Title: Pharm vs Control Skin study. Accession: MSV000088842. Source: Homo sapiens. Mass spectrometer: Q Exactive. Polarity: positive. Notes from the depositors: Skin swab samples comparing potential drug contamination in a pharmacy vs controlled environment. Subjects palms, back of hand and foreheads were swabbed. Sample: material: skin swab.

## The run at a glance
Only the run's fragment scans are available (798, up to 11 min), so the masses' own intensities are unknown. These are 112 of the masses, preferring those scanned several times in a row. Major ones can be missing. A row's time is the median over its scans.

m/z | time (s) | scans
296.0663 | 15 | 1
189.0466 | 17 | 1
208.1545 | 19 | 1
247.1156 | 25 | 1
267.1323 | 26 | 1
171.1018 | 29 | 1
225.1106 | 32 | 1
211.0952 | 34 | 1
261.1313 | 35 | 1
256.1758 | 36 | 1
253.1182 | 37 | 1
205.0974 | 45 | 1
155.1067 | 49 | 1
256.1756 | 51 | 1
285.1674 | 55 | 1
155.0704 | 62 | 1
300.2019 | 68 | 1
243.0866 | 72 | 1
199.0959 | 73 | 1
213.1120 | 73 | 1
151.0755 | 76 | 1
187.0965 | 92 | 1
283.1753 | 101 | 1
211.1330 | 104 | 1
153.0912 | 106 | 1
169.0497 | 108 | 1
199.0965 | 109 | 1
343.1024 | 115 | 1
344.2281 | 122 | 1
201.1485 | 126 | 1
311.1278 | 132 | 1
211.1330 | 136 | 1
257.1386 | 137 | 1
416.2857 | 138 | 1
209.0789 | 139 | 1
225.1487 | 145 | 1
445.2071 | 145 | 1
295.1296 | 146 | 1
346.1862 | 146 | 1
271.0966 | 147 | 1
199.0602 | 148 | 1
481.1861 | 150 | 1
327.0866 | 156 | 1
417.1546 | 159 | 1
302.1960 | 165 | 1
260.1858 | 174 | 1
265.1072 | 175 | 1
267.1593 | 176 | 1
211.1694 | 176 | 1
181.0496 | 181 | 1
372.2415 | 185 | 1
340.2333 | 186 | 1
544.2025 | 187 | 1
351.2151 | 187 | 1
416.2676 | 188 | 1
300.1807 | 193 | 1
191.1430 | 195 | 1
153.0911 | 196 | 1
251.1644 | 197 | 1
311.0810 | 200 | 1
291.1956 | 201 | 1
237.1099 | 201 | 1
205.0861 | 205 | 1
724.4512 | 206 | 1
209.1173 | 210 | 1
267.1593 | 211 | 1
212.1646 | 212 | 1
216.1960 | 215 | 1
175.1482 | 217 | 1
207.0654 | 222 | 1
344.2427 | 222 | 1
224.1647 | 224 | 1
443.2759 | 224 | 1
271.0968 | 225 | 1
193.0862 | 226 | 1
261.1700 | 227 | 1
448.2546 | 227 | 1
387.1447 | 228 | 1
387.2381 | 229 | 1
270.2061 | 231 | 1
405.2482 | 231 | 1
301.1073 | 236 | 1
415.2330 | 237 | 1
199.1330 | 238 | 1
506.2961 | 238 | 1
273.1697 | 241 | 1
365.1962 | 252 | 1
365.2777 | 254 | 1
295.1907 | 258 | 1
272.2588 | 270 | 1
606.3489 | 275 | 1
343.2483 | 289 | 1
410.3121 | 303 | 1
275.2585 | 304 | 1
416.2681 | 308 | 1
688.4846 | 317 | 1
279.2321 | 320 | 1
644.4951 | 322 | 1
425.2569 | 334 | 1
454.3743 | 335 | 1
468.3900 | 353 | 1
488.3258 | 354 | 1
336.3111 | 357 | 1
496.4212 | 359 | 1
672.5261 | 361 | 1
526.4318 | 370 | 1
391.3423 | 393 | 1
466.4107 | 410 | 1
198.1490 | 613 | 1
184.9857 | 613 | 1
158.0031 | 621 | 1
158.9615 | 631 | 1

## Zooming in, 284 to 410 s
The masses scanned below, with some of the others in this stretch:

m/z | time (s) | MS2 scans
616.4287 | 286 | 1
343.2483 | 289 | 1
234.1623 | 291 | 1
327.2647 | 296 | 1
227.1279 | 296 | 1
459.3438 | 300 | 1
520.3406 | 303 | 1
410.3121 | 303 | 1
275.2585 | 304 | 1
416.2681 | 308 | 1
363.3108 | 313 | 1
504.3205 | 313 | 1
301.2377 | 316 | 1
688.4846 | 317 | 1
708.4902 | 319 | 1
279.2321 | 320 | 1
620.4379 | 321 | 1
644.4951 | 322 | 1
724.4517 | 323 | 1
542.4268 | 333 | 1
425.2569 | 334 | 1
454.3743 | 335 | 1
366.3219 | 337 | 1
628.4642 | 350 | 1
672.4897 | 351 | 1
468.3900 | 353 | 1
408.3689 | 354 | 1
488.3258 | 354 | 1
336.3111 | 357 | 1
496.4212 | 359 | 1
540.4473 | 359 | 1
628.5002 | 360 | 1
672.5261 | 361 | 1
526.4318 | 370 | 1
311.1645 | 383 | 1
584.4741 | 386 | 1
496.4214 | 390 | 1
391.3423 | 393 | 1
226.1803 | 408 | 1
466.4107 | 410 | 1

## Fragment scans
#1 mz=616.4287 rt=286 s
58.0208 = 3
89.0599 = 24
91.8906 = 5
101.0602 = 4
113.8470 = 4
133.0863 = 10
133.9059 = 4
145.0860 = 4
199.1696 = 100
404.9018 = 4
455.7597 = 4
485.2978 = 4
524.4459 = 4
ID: Ion C29H62NO12+, likely [M+NH4]+ of C29H58O12; structure open. (p = 0.92).
Annotated peaks: 89.0599 C4H9O2+ | 101.0602 C5H9O2+ | 133.0863 C6H13O3+ | 199.1696 C12H23O2+

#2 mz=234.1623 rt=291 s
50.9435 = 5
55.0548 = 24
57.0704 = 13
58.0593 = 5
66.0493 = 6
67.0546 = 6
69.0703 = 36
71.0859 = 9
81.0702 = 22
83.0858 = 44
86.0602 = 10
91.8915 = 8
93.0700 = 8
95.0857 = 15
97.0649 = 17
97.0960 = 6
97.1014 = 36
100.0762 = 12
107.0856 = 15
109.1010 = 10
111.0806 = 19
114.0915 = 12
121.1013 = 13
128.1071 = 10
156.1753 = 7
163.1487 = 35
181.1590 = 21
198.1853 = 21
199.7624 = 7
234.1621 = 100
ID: Best ion formula, uncertain: C12H25ClNO+. (p = 0.54).
Ranked candidates for C12H24ClNO [M+H]+: 12-chlorododecanamide, NC(=O)CCCCCCCCCCCCl (37%) | not listed (63%)
Annotated peaks: 55.0548 C4H7+ (loss of C8H18ClNO) | 57.0704 C4H9+ (loss of C8H16ClNO) | 67.0546 C5H7+ | 69.0703 C5H9+ (loss of C7H16ClNO) | 71.0859 C5H11+ (loss of C7H14ClNO) | 81.0702 C6H9+ | 83.0858 C6H11+ (loss of C6H14ClNO) | 86.0602 C4H8NO+ (loss of C8H17Cl) | 93.0700 C7H9+ | 95.0857 C7H11+ | 97.0649 C6H9O+ | 97.1014 C7H13+ (loss of C5H12ClNO) | 100.0762 C5H10NO+ (loss of C7H15Cl) | 107.0856 C8H11+ | 109.1010 C8H13+ | 111.0806 C7H11O+ | 114.0915 C6H12NO+ (loss of C6H13Cl) | 121.1013 C9H13+ | 128.1071 C7H14NO+ (loss of C5H11Cl) | 156.1753 C10H22N+ (loss of C2H3ClO) | 198.1853 C12H24NO+ (loss of HCl) | 234.1621 C12H25ClNO+ precursor

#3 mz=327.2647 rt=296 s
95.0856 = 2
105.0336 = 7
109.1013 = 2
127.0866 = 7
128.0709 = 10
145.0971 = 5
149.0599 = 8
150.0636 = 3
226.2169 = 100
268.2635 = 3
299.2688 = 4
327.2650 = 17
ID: Ion C18H35N2O3+, likely [M+H]+ of C18H34N2O3; structure open. (p = 0.75).
Annotated peaks: 105.0336 C7H5O+ | 127.0866 C6H11N2O+ | 128.0709 C6H10NO2+ (loss of C12H25NO) | 145.0971 C6H13N2O2+ (loss of C12H22O) | 149.0599 C9H9O2+ | 226.2169 C14H28NO+ (loss of C4H7NO2) | 299.2688 C17H35N2O2+ (loss of CO) | 327.2650 C18H35N2O3+ precursor

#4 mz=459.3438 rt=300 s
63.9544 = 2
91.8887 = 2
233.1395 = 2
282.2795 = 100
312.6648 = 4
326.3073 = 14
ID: Best ion formula, uncertain: C24H47N2O6+. (p = 0.77). Class: Carboxylic acids and derivatives.
Ranked candidates for C24H46N2O6 [M+H]+: CCCCCCCCCCCCCCCC(=O)NCCN(CCOCC(=O)O)CC(=O)O (27%) | not listed (73%)
Annotated peaks: 282.2795 C18H36NO+ (loss of C6H11NO5)

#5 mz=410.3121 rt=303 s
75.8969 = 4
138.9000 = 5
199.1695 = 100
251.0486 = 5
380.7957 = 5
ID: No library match. Formula candidates: C20H44NO7+ 0.11.

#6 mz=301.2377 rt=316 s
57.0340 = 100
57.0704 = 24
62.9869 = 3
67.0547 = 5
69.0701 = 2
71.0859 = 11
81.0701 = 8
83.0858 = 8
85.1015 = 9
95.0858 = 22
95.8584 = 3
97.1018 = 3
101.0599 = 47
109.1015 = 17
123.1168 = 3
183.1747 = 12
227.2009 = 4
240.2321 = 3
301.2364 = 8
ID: Ion formula C17H33O4+; adduct and structure open. (p = 0.99). Class: Fatty Acyls.
Ranked candidates: 1,4-dioxan-2-ylmethyl dodecanoate, CCCCCCCCCCCC(=O)OCC1COCCO1 as [M+H]+ (19%) | (2-methyl-1,3-dioxolan-4-yl)methyl dodecanoate, CCCCCCCCCCCC(=O)OCC1COC(C)O1 as [M+H]+ (6%) | [2-hydroxy-3-(2-hydroxyethoxy)propyl] dodecanoate, CCCCCCCCCCCC(=O)OCC(O)COCCO as [M+H-H2O]+ (5%) | 2-propanoyloxyethyl dodecanoate, CCCCCCCCCCCC(=O)OCCOC(=O)CC as [M+H]+ (4%) | not listed (66%)
Annotated peaks: 57.0340 C3H5O+ | 57.0704 C4H9+ | 67.0547 C5H7+ | 71.0859 C5H11+ | 81.0701 C6H9+ | 83.0858 C6H11+ | 85.1015 C6H13+ | 95.0858 C7H11+ | 101.0599 C5H9O2+ | 109.1015 C8H13+ (loss of C9H20O4) | 183.1747 C12H23O+ (loss of C5H10O3) | 227.2009 C14H27O2+ (loss of C3H6O2) | 301.2364 C17H33O4+ precursor

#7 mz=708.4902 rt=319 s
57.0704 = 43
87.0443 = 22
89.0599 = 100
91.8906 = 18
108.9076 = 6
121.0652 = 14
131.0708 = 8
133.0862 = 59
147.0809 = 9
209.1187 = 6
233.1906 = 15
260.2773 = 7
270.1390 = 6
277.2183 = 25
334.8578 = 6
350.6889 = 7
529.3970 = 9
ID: Likely Octoxynol-11, CC(C)(C)CC(C)(C)c1ccc(OCCOCCOCCOCCOCCOCCOCCOCCOCCOCCOCCO)cc1 (C36H66O12, [M+NH4]+). (p = 0.74).
Ranked candidates for C36H66O12 [M+NH4]+: Octoxynol-11, CC(C)(C)CC(C)(C)c1ccc(OCCOCCOCCOCCOCCOCCOCCOCCOCCOCCOCCO)cc1 (74%) | CCCCCCCCc1ccc(OCCOCCOCCOCCOCCOCCOCCOCCOCCOCCOCCO)cc1 (3%) | not listed (23%)
Annotated peaks: 57.0704 C4H9+ (piece *C(C)(C)C) | 87.0443 C4H7O2+ | 89.0599 C4H9O2+ (piece *CCOCCO) | 121.0652 C8H9O+ | 131.0708 C6H11O3+ | 133.0862 C6H13O3+ (piece *CCOCCOCCO) | 147.0809 C10H11O+ | 233.1906 C16H25O+ (piece *CCOc1ccc(C(C)(C)CC(C)(C)C)cc1)

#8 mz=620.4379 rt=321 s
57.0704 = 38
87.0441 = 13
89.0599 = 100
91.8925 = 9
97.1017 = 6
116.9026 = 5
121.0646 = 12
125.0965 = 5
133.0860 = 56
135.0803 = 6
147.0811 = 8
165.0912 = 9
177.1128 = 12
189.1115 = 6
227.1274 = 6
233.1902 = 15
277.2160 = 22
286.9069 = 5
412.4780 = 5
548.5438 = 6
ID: Level 3: related to the [M+NH4]+ ion of Nonoxynol-9, CCCCCCCCCc1ccc(OCCOCCOCCOCCOCCOCCOCCOCCOCCO)cc1, with -CH2 (-14.0157 Da). So [M+NH4]+ of C32H58O10. The scaffold is a hypothesis.
Annotated peaks: 57.0704 C4H9+ | 87.0441 C4H7O2+ | 89.0599 C4H9O2+ | 121.0646 C8H9O+ | 133.0860 C6H13O3+ | 135.0803 C9H11O+ | 147.0811 C10H11O+ | 165.0912 C10H13O2+ | 177.1128 C8H17O4+ | 233.1902 C16H25O+ | 277.2160 C18H29O2+

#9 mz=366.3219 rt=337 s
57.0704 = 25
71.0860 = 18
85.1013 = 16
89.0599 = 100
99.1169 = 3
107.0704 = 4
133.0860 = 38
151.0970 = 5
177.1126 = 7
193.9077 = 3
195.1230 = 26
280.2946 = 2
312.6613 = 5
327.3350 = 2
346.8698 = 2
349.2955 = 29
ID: Ion C19H44NO5+, likely [M+NH4]+ of C19H40O5; structure open. (p = 0.96). Class: Organooxygen compounds.
Ranked candidates for C19H40O5 [M+NH4]+: 2-[2-[2-(2-undecoxyethoxy)ethoxy]ethoxy]ethanol, CCCCCCCCCCCOCCOCCOCCOCCO (49%) | not listed (51%)
Annotated peaks: 57.0704 C4H9+ | 71.0860 C5H11+ | 85.1013 C6H13+ | 151.0970 C6H15O4+ | 195.1230 C8H19O5+ (loss of C11H25N) | 349.2955 C19H41O5+ (loss of NH3)

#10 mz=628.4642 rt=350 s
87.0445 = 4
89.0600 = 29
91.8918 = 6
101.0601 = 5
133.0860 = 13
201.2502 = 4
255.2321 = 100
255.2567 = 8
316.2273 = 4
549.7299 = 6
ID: Ion C31H66NO11+, likely [M+NH4]+ of C31H62O11; structure open. (p = 0.96).
Ranked candidates for C31H62O11 [M+NH4]+: CCCCCCCCCCCCCC(=O)OCCOCCOCCOCC(O)COCCOCCOCCOCCO (in silico) (7%) | CCCCCCCCCCCCCC(=O)OCCOCCOCCOCCOCC(O)COCCOCCOCCO (in silico) (6%) | not listed (87%)
Annotated peaks: 89.0600 C4H9O2+ | 101.0601 C5H9O2+ | 133.0860 C6H13O3+ | 255.2321 C16H31O2+ | 316.2273 C20H30NO2+

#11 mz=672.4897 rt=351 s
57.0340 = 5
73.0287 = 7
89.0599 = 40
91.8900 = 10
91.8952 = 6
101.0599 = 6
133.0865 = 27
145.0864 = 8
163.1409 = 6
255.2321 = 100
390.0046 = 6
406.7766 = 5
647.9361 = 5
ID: Ion C33H70NO12+, likely [M+NH4]+ of C33H66O12; structure open. (p = 0.94).
Ranked candidates for C33H66O12 [M+NH4]+: CCCCCCCCCCCCCC(=O)OCCOCCOCCOCCOCC(O)COCCOCCOCCOCCO (in silico) (8%) | CCCCCCCCCCCCCC(=O)OCCOCCOCCOCCOCCOCC(O)COCCOCCOCCO (in silico) (4%) | not listed (88%)
Annotated peaks: 57.0340 C3H5O+ | 73.0287 C3H5O2+ | 89.0599 C4H9O2+ | 101.0599 C5H9O2+ | 133.0865 C6H13O3+ | 145.0864 C7H13O3+ | 255.2321 C16H31O2+

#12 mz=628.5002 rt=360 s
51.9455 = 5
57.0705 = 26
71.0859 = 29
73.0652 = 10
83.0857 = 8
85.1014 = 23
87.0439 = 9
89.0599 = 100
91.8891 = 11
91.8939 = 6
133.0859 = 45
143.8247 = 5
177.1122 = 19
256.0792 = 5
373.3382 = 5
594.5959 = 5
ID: Tentatively CCCCCCCCCCCCCCOCCOCCOCCOCCOCCOCCOCCOCCOCCO or a related isomer (C32H66O10, [M+NH4]+). (p = 0.53).
Annotated peaks: 57.0705 C4H9+ | 71.0859 C5H11+ | 73.0652 C4H9O+ | 83.0857 C6H11+ | 85.1014 C6H13+ | 87.0439 C4H7O2+ | 89.0599 C4H9O2+ | 133.0859 C6H13O3+ | 177.1122 C8H17O4+

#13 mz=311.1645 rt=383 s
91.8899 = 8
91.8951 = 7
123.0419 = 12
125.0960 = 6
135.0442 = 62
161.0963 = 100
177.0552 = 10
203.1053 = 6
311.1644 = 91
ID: Ion formula C20H23O3+; adduct and structure open. (p = 1.00). Class: Linear 1,3-diarylpropanoids.
Annotated peaks: 125.0960 C8H13O+ (loss of C12H10O2) | 135.0442 C8H7O2+ (loss of C12H16O) | 161.0963 C11H13O+ (loss of C9H10O2) | 177.0552 C10H9O3+ (loss of C10H14) | 311.1644 C20H23O3+ precursor

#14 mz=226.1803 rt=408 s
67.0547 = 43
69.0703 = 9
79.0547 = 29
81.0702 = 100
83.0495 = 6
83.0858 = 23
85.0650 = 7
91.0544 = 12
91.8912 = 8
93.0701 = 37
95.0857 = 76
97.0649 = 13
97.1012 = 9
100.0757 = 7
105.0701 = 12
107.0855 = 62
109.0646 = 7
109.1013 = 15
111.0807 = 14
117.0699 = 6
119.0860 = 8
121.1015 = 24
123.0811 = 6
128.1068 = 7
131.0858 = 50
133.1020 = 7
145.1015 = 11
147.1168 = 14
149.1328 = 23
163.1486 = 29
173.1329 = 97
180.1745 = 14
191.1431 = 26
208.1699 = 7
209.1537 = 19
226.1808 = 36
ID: Level 3: related to the [M+H-H2O]+ ion of Brassylic acid, O=C(O)CCCCCCCCCCCC(=O)O, with +HN -O (-0.9840 Da). Ion formula C13H24NO2+. Likely change: O replaced by NH (such as acid to amide). The scaffold is a hypothesis.
Annotated peaks: 79.0547 C6H7+ (loss of C7H17NO2) | 81.0702 C6H9+ (loss of C7H15NO2) | 83.0495 C5H7O+ (loss of C8H17NO) | 83.0858 C6H11+ (loss of C7H13NO2) | 85.0650 C5H9O+ (loss of C8H15NO) | 91.0544 C7H7+ | 93.0701 C7H9+ (loss of C6H15NO2) | 95.0857 C7H11+ (loss of C6H13NO2) | 97.0649 C6H9O+ (loss of C7H15NO) | 97.1012 C7H13+ (loss of C6H11NO2) | 100.0757 C5H10NO+ (loss of C8H14O) | 105.0701 C8H9+ | 107.0855 C8H11+ (loss of C5H13NO2) | 109.1013 C8H13+ (loss of C5H11NO2) | 111.0807 C7H11O+ (loss of C6H13NO) | 117.0699 C9H9+ | 119.0860 C9H11+ | 121.1015 C9H13+ (loss of C4H11NO2) | 128.1068 C7H14NO+ (loss of C6H10O) | 131.0858 C10H11+ | 145.1015 C11H13+ | 147.1168 C11H15+ | 149.1328 C11H17+ (loss of C2H7NO2) | 163.1486 C12H19+ (loss of CH5NO2) | 173.1329 C13H17+ (loss of 2 H2O + NH3) | 180.1745 C12H22N+ (loss of CH2O2) | 191.1431 C13H19O+ (loss of H2O + NH3) | 208.1699 C13H22NO+ (loss of H2O) | 209.1537 C13H21O2+ (loss of NH3) | 226.1808 C13H24NO2+ precursor

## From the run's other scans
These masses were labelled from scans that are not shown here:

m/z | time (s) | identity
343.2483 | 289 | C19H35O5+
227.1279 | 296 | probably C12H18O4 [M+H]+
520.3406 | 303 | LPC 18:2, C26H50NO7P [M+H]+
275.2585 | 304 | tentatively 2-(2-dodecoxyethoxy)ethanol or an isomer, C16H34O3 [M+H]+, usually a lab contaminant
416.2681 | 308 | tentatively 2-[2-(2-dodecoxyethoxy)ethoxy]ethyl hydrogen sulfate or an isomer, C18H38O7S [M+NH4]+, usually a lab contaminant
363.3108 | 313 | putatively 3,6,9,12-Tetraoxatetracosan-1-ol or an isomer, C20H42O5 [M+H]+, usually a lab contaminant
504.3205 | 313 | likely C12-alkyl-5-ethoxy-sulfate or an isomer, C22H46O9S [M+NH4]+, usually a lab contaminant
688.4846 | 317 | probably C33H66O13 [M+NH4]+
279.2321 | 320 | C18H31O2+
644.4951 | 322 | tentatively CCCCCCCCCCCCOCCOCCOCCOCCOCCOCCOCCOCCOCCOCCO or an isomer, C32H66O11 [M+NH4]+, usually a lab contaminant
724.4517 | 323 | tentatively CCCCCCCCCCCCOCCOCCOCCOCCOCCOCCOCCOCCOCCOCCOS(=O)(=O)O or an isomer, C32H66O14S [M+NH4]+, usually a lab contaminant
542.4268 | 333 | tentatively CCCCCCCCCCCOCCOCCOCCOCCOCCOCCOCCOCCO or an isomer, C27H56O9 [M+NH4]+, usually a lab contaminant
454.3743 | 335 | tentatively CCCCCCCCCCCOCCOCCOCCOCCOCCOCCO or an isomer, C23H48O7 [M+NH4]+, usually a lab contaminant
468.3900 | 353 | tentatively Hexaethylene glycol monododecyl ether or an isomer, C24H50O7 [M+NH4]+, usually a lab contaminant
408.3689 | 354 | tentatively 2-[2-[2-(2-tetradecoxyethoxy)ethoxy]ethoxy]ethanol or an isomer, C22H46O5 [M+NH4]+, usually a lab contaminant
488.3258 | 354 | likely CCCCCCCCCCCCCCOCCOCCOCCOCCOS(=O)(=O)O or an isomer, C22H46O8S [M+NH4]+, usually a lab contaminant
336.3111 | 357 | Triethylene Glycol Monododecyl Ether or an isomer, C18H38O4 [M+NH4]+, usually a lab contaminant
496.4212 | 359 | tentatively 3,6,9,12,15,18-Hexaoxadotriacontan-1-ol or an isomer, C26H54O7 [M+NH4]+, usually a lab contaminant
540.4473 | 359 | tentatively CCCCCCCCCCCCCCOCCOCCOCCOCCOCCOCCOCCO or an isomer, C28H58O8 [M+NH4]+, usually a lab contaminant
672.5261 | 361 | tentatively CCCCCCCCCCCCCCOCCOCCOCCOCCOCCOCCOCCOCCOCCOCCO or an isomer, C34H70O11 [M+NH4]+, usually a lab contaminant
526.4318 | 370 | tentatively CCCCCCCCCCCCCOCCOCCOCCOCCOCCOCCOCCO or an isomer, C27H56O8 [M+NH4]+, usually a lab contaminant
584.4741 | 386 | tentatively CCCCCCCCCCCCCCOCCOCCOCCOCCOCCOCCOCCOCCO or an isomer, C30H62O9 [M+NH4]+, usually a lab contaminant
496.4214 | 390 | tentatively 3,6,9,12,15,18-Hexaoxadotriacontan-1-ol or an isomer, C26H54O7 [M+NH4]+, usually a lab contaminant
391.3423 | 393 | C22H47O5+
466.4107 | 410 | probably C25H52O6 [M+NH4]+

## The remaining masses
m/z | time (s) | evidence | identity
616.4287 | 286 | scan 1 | probably C29H58O12 [M+NH4]+
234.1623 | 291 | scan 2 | tentatively C12H25ClNO+
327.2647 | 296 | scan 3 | probably C18H34N2O3 [M+H]+
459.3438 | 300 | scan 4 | tentatively C24H47N2O6+
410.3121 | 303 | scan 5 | unlabelled
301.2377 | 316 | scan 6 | C17H33O4+
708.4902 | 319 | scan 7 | likely Octoxynol-11, C36H66O12 [M+NH4]+, usually a lab contaminant
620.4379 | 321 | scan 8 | probably C32H58O10 [M+NH4]+
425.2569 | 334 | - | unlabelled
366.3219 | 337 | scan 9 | probably C19H40O5 [M+NH4]+, in a PEG-type series, so probably a contaminant
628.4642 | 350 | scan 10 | probably C31H62O11 [M+NH4]+
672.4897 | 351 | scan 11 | probably C33H66O12 [M+NH4]+
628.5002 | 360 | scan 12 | tentatively CCCCCCCCCCCCCCOCCOCCOCCOCCOCCOCCOCCOCCOCCO or an isomer, C32H66O10 [M+NH4]+, usually a lab contaminant
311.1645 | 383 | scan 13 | C20H23O3+
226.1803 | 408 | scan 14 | C13H24NO2+